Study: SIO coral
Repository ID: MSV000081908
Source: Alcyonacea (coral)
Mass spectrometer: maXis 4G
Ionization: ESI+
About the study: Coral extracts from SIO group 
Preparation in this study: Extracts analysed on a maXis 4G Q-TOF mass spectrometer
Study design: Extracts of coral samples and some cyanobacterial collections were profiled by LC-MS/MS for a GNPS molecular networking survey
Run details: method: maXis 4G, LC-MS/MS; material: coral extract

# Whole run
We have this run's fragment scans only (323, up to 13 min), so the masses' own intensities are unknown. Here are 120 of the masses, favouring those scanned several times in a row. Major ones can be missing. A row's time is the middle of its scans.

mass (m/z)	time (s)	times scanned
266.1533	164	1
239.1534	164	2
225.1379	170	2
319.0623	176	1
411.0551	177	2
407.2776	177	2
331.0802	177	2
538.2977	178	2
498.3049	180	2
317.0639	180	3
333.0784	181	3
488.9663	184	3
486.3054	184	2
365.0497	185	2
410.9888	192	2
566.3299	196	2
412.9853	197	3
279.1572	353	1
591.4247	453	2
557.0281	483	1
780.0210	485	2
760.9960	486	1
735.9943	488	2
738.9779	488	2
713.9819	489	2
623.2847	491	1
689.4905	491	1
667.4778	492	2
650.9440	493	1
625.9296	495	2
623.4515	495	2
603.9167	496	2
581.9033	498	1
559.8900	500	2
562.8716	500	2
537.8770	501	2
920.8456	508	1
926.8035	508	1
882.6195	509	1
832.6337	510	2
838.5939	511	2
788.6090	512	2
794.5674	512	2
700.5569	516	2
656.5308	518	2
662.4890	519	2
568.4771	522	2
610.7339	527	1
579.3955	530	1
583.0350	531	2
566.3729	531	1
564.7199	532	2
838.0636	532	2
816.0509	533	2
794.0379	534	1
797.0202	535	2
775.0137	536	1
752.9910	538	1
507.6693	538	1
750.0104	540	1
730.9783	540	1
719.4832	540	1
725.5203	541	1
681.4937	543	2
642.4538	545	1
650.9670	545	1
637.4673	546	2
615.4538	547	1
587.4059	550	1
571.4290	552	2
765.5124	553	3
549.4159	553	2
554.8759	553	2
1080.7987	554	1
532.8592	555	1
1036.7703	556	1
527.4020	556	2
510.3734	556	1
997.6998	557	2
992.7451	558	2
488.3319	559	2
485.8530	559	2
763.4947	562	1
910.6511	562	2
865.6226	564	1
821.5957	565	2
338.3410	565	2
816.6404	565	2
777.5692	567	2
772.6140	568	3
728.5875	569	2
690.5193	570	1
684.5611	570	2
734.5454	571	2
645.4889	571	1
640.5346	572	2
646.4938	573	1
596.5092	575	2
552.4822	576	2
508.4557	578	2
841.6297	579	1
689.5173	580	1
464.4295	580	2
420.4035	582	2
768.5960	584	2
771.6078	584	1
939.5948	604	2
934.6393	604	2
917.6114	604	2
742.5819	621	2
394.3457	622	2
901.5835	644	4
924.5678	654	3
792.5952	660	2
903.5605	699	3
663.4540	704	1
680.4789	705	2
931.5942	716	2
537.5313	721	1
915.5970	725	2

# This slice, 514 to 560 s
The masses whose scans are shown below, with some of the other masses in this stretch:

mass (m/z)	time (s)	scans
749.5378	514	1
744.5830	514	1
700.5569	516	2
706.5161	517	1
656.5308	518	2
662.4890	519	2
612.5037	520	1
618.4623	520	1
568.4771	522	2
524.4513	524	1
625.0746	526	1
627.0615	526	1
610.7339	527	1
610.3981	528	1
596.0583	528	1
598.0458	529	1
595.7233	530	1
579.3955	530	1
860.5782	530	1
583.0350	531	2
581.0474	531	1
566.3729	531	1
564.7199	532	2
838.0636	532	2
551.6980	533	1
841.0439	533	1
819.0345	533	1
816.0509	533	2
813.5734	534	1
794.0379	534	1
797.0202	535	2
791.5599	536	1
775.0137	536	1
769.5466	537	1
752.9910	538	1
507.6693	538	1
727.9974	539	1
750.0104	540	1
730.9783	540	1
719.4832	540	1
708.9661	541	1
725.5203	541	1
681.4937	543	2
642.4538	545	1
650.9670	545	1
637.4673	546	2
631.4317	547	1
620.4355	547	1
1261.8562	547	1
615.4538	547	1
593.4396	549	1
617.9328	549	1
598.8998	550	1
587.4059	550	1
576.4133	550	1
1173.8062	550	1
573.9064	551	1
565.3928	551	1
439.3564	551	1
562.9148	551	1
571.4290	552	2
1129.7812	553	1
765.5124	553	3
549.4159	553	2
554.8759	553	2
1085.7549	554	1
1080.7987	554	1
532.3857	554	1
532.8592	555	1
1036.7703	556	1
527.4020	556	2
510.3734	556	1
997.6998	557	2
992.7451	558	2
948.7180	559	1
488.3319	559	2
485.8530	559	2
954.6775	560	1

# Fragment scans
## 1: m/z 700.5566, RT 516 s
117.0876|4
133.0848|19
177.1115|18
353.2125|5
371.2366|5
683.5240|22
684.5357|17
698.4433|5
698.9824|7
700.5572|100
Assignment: Best ion formula, uncertain: C36H78NO11+.

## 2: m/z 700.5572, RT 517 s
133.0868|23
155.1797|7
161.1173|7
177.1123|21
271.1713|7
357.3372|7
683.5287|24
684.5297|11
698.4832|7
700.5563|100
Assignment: Best ion formula, uncertain: C36H78NO11+.

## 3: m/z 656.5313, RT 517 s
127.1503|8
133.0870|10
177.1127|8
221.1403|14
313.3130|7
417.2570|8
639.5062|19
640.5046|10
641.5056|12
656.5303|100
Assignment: Best ion formula, uncertain: C34H74NO10+. A better scan would help confirm this.

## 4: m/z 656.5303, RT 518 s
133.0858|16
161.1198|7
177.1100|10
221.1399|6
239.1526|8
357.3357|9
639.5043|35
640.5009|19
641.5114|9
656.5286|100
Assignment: Best ion formula, uncertain: C34H74NO10+.
Peak assignments:
- 656.5286 = C34H74NO10+ (precursor)
- 640.5009 = C33H70NO10+ (loss of CH4)
- 639.5043 = C34H71O10+ (loss of NH3)
- 357.3357 = C22H45O3+
- 161.1198 = C11H15N+•

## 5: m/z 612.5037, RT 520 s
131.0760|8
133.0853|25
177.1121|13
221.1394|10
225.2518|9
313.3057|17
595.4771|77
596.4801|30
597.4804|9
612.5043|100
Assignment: Tentatively CCCCCCCCCCCCCCCCOCCOCCOCCOCCOCCOCCOCCOCCO or a related isomer (C32H66O9, [M+NH4]+). Likely class: Organooxygen compounds.
Peak assignments:
- 612.5043 = C32H70NO9+ (precursor)
- 595.4771 = C32H67O9+ (loss of NH3)

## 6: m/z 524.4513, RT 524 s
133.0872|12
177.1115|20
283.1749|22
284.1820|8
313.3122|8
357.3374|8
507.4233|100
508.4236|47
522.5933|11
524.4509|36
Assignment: Tentatively CCCCCCCCCCCCCCCCOCCOCCOCCOCCOCCOCCO or a related isomer (C28H58O7, [M+NH4]+). Likely class: Organooxygen compounds.
Peak assignments:
- 524.4509 = C28H62NO7+ (precursor)
- 507.4233 = C28H59O7+ (loss of NH3)
- 283.1749 = C12H27O7+

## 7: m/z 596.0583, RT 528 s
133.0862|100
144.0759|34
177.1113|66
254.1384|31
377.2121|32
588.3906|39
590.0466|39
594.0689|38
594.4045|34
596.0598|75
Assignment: By mass alone: 144.0759 C5H10N3O2+.

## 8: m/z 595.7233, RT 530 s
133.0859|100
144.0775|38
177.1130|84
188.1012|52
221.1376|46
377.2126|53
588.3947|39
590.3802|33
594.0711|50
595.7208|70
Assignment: No annotation.

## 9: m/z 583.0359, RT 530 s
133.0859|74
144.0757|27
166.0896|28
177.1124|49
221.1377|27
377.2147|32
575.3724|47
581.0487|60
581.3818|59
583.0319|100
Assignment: By mass alone: 144.0757 C5H10N3O2+.

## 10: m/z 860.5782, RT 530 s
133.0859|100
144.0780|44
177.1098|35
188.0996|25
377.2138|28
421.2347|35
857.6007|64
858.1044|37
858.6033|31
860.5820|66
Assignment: No confident match or formula.

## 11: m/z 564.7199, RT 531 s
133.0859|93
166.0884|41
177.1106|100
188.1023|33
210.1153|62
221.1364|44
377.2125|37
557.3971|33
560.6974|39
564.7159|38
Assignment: No confident match or formula.

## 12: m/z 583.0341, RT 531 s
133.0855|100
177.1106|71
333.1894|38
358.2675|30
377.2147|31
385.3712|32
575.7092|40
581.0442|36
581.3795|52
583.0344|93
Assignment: No confident match or formula.

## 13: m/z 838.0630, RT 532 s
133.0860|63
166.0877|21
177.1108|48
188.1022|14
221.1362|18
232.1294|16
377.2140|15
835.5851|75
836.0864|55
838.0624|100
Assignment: Unknown.

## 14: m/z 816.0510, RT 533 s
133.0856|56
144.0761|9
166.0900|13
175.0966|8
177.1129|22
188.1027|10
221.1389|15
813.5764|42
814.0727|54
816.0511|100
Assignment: By mass alone: 144.0761 C5H10N3O2+.

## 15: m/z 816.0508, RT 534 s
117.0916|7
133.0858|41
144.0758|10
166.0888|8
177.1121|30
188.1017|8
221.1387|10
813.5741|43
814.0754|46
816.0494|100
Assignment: By mass alone: 144.0758 C5H10N3O2+.

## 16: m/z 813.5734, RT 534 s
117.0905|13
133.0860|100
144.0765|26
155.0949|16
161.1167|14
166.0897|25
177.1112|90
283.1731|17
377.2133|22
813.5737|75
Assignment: By mass alone: 161.1167 C8H17O3+.

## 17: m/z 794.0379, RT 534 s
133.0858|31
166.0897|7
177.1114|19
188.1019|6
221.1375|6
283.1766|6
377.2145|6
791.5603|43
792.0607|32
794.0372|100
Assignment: No confident match or formula.

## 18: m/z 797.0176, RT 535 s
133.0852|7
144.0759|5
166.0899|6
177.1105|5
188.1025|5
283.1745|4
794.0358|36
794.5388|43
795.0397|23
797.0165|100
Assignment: By mass alone: 144.0759 C5H10N3O2+.

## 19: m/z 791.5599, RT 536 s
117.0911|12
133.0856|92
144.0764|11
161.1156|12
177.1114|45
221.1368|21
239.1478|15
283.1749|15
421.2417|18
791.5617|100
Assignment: By mass alone: 117.0911 C6H13O2+.

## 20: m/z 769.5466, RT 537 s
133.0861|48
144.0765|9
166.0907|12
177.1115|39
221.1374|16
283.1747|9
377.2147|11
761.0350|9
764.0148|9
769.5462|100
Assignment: Not annotated.

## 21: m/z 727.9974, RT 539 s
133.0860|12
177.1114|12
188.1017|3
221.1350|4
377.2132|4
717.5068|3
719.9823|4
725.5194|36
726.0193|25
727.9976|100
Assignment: No confident match or formula.

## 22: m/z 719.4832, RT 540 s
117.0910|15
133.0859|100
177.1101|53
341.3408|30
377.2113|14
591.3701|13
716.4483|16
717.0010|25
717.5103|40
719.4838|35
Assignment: By mass alone: 117.0910 C6H13O2+.

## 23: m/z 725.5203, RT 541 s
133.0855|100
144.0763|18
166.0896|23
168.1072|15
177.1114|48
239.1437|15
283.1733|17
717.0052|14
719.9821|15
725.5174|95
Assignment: By mass alone: 144.0763 C5H10N3O2+.

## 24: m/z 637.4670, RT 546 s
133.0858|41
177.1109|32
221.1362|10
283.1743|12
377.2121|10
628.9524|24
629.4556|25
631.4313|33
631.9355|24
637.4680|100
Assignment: Best ion formula, uncertain: C37H65O8+.

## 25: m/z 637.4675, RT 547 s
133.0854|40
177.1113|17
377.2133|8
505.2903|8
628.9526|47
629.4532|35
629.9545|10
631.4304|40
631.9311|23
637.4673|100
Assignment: Best ion formula, uncertain: C37H65O8+.

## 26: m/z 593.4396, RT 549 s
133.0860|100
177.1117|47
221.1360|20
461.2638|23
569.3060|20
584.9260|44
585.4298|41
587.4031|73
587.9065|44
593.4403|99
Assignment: Best ion formula, uncertain: C35H61O7+. A better scan would help confirm this. Some main peaks are unassigned, so the spectrum may be mixed.

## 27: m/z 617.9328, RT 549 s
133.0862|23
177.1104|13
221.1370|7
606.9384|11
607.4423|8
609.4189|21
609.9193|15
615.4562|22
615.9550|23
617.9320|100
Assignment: No confident match or formula.

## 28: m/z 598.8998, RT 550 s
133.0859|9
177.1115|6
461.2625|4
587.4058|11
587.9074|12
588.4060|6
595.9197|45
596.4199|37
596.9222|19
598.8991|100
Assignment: No annotation.

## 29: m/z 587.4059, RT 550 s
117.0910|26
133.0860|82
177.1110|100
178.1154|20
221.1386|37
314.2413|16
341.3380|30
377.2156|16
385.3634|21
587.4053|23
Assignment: By mass alone: 117.0910 C6H13O2+.

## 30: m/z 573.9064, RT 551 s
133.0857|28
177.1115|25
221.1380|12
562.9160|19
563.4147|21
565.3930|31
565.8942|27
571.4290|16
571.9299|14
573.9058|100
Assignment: No annotation.

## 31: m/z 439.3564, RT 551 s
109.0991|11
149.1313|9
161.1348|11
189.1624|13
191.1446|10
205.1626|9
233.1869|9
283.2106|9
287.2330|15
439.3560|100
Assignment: Ion formula C30H47O2+; adduct and structure open.

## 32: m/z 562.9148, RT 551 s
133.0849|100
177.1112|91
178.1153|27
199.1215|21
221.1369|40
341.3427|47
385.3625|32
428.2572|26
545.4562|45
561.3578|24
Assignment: Unknown.

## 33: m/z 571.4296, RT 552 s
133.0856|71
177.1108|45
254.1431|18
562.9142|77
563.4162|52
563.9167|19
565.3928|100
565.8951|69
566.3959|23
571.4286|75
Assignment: Unassigned.

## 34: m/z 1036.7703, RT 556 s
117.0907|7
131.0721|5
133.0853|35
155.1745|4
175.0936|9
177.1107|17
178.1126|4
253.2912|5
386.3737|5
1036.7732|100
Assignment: Ion C52H110NO18+, likely [M+NH4]+ of C52H106O18; structure open.
Ranked candidates for C52H106O18 [M+NH4]+:
- CCCCCCCCCCCCCCCCCCOCCOCCOCCOCCOCCOCCOCCOCCOCCOCCOCCOCCOCCOCCOCCOCCOCCO 0.48
- not listed 0.52
Peak assignments:
- 1036.7732 = C52H110NO18+ (precursor)
- 117.0907 = C6H13O2+

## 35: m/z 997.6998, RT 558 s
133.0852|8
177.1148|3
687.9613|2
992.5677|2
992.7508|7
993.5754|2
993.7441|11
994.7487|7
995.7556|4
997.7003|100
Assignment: Best ion formula, uncertain: C50H102NaO17+. Another ion of the same compound would help confirm this.

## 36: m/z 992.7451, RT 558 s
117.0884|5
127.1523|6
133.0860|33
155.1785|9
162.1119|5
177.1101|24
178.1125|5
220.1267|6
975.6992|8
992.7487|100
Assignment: Best ion formula, uncertain: C50H106NO17+. A better scan would help confirm this.

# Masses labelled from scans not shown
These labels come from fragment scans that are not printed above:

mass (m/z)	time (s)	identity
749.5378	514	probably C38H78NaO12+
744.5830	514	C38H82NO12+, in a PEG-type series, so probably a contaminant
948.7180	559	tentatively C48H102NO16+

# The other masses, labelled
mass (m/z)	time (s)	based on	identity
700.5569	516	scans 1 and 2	tentatively C36H78NO11+, in a PEG-type series, so probably a contaminant
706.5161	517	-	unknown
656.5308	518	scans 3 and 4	tentatively C34H74NO10+, in a PEG-type series, so probably a contaminant
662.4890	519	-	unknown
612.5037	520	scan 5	tentatively CCCCCCCCCCCCCCCCOCCOCCOCCOCCOCCOCCOCCOCCO or an isomer, C32H66O9 [M+NH4]+, usually a lab contaminant
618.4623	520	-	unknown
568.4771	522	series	likely an ethoxylated polymer, in a series with steps of C2H4O
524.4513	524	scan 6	tentatively CCCCCCCCCCCCCCCCOCCOCCOCCOCCOCCOCCO or an isomer, C28H58O7 [M+NH4]+, usually a lab contaminant
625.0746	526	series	likely an ethoxylated polymer, in a series with steps of C2H4O
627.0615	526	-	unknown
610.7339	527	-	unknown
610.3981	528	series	likely an ethoxylated polymer, in a series with steps of C2H4O
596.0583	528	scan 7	unknown
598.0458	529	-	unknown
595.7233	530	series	likely an ethoxylated polymer, in a series with steps of C2H4O
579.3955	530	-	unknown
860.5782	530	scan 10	unknown
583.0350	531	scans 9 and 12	unknown
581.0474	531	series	likely an ethoxylated polymer, in a series with steps of C2H4O
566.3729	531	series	likely an ethoxylated polymer, in a series with steps of C2H4O
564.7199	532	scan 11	unknown
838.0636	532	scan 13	unknown
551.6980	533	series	likely an ethoxylated polymer, in a series with steps of C2H4O
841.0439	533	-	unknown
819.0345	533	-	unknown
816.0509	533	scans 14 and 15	unknown
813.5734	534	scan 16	unknown
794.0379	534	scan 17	unknown
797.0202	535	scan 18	unknown
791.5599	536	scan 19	unknown
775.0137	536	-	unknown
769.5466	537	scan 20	unknown
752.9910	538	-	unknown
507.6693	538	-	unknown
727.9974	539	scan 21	unknown
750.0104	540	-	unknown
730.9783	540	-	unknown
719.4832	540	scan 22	unknown
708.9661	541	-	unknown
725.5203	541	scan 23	unknown
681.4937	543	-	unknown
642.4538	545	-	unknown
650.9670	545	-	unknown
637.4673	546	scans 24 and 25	tentatively C37H65O8+
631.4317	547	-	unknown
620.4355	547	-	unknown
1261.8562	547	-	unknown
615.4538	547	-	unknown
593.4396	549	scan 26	tentatively C35H61O7+ (the spectrum may be mixed)
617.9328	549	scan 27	unknown
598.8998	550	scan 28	unknown
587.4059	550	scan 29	unknown
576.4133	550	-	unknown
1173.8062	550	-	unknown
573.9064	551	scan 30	unknown
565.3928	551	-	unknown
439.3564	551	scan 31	probably C30H47O2+
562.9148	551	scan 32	unknown
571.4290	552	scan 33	unknown
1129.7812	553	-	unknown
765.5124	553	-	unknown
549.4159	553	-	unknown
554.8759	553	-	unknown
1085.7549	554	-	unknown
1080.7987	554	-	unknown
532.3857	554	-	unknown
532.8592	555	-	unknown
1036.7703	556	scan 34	probably C52H106O18 [M+NH4]+
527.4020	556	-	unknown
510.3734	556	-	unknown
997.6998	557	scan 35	tentatively C50H102NaO17+
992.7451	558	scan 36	tentatively C50H106NO17+
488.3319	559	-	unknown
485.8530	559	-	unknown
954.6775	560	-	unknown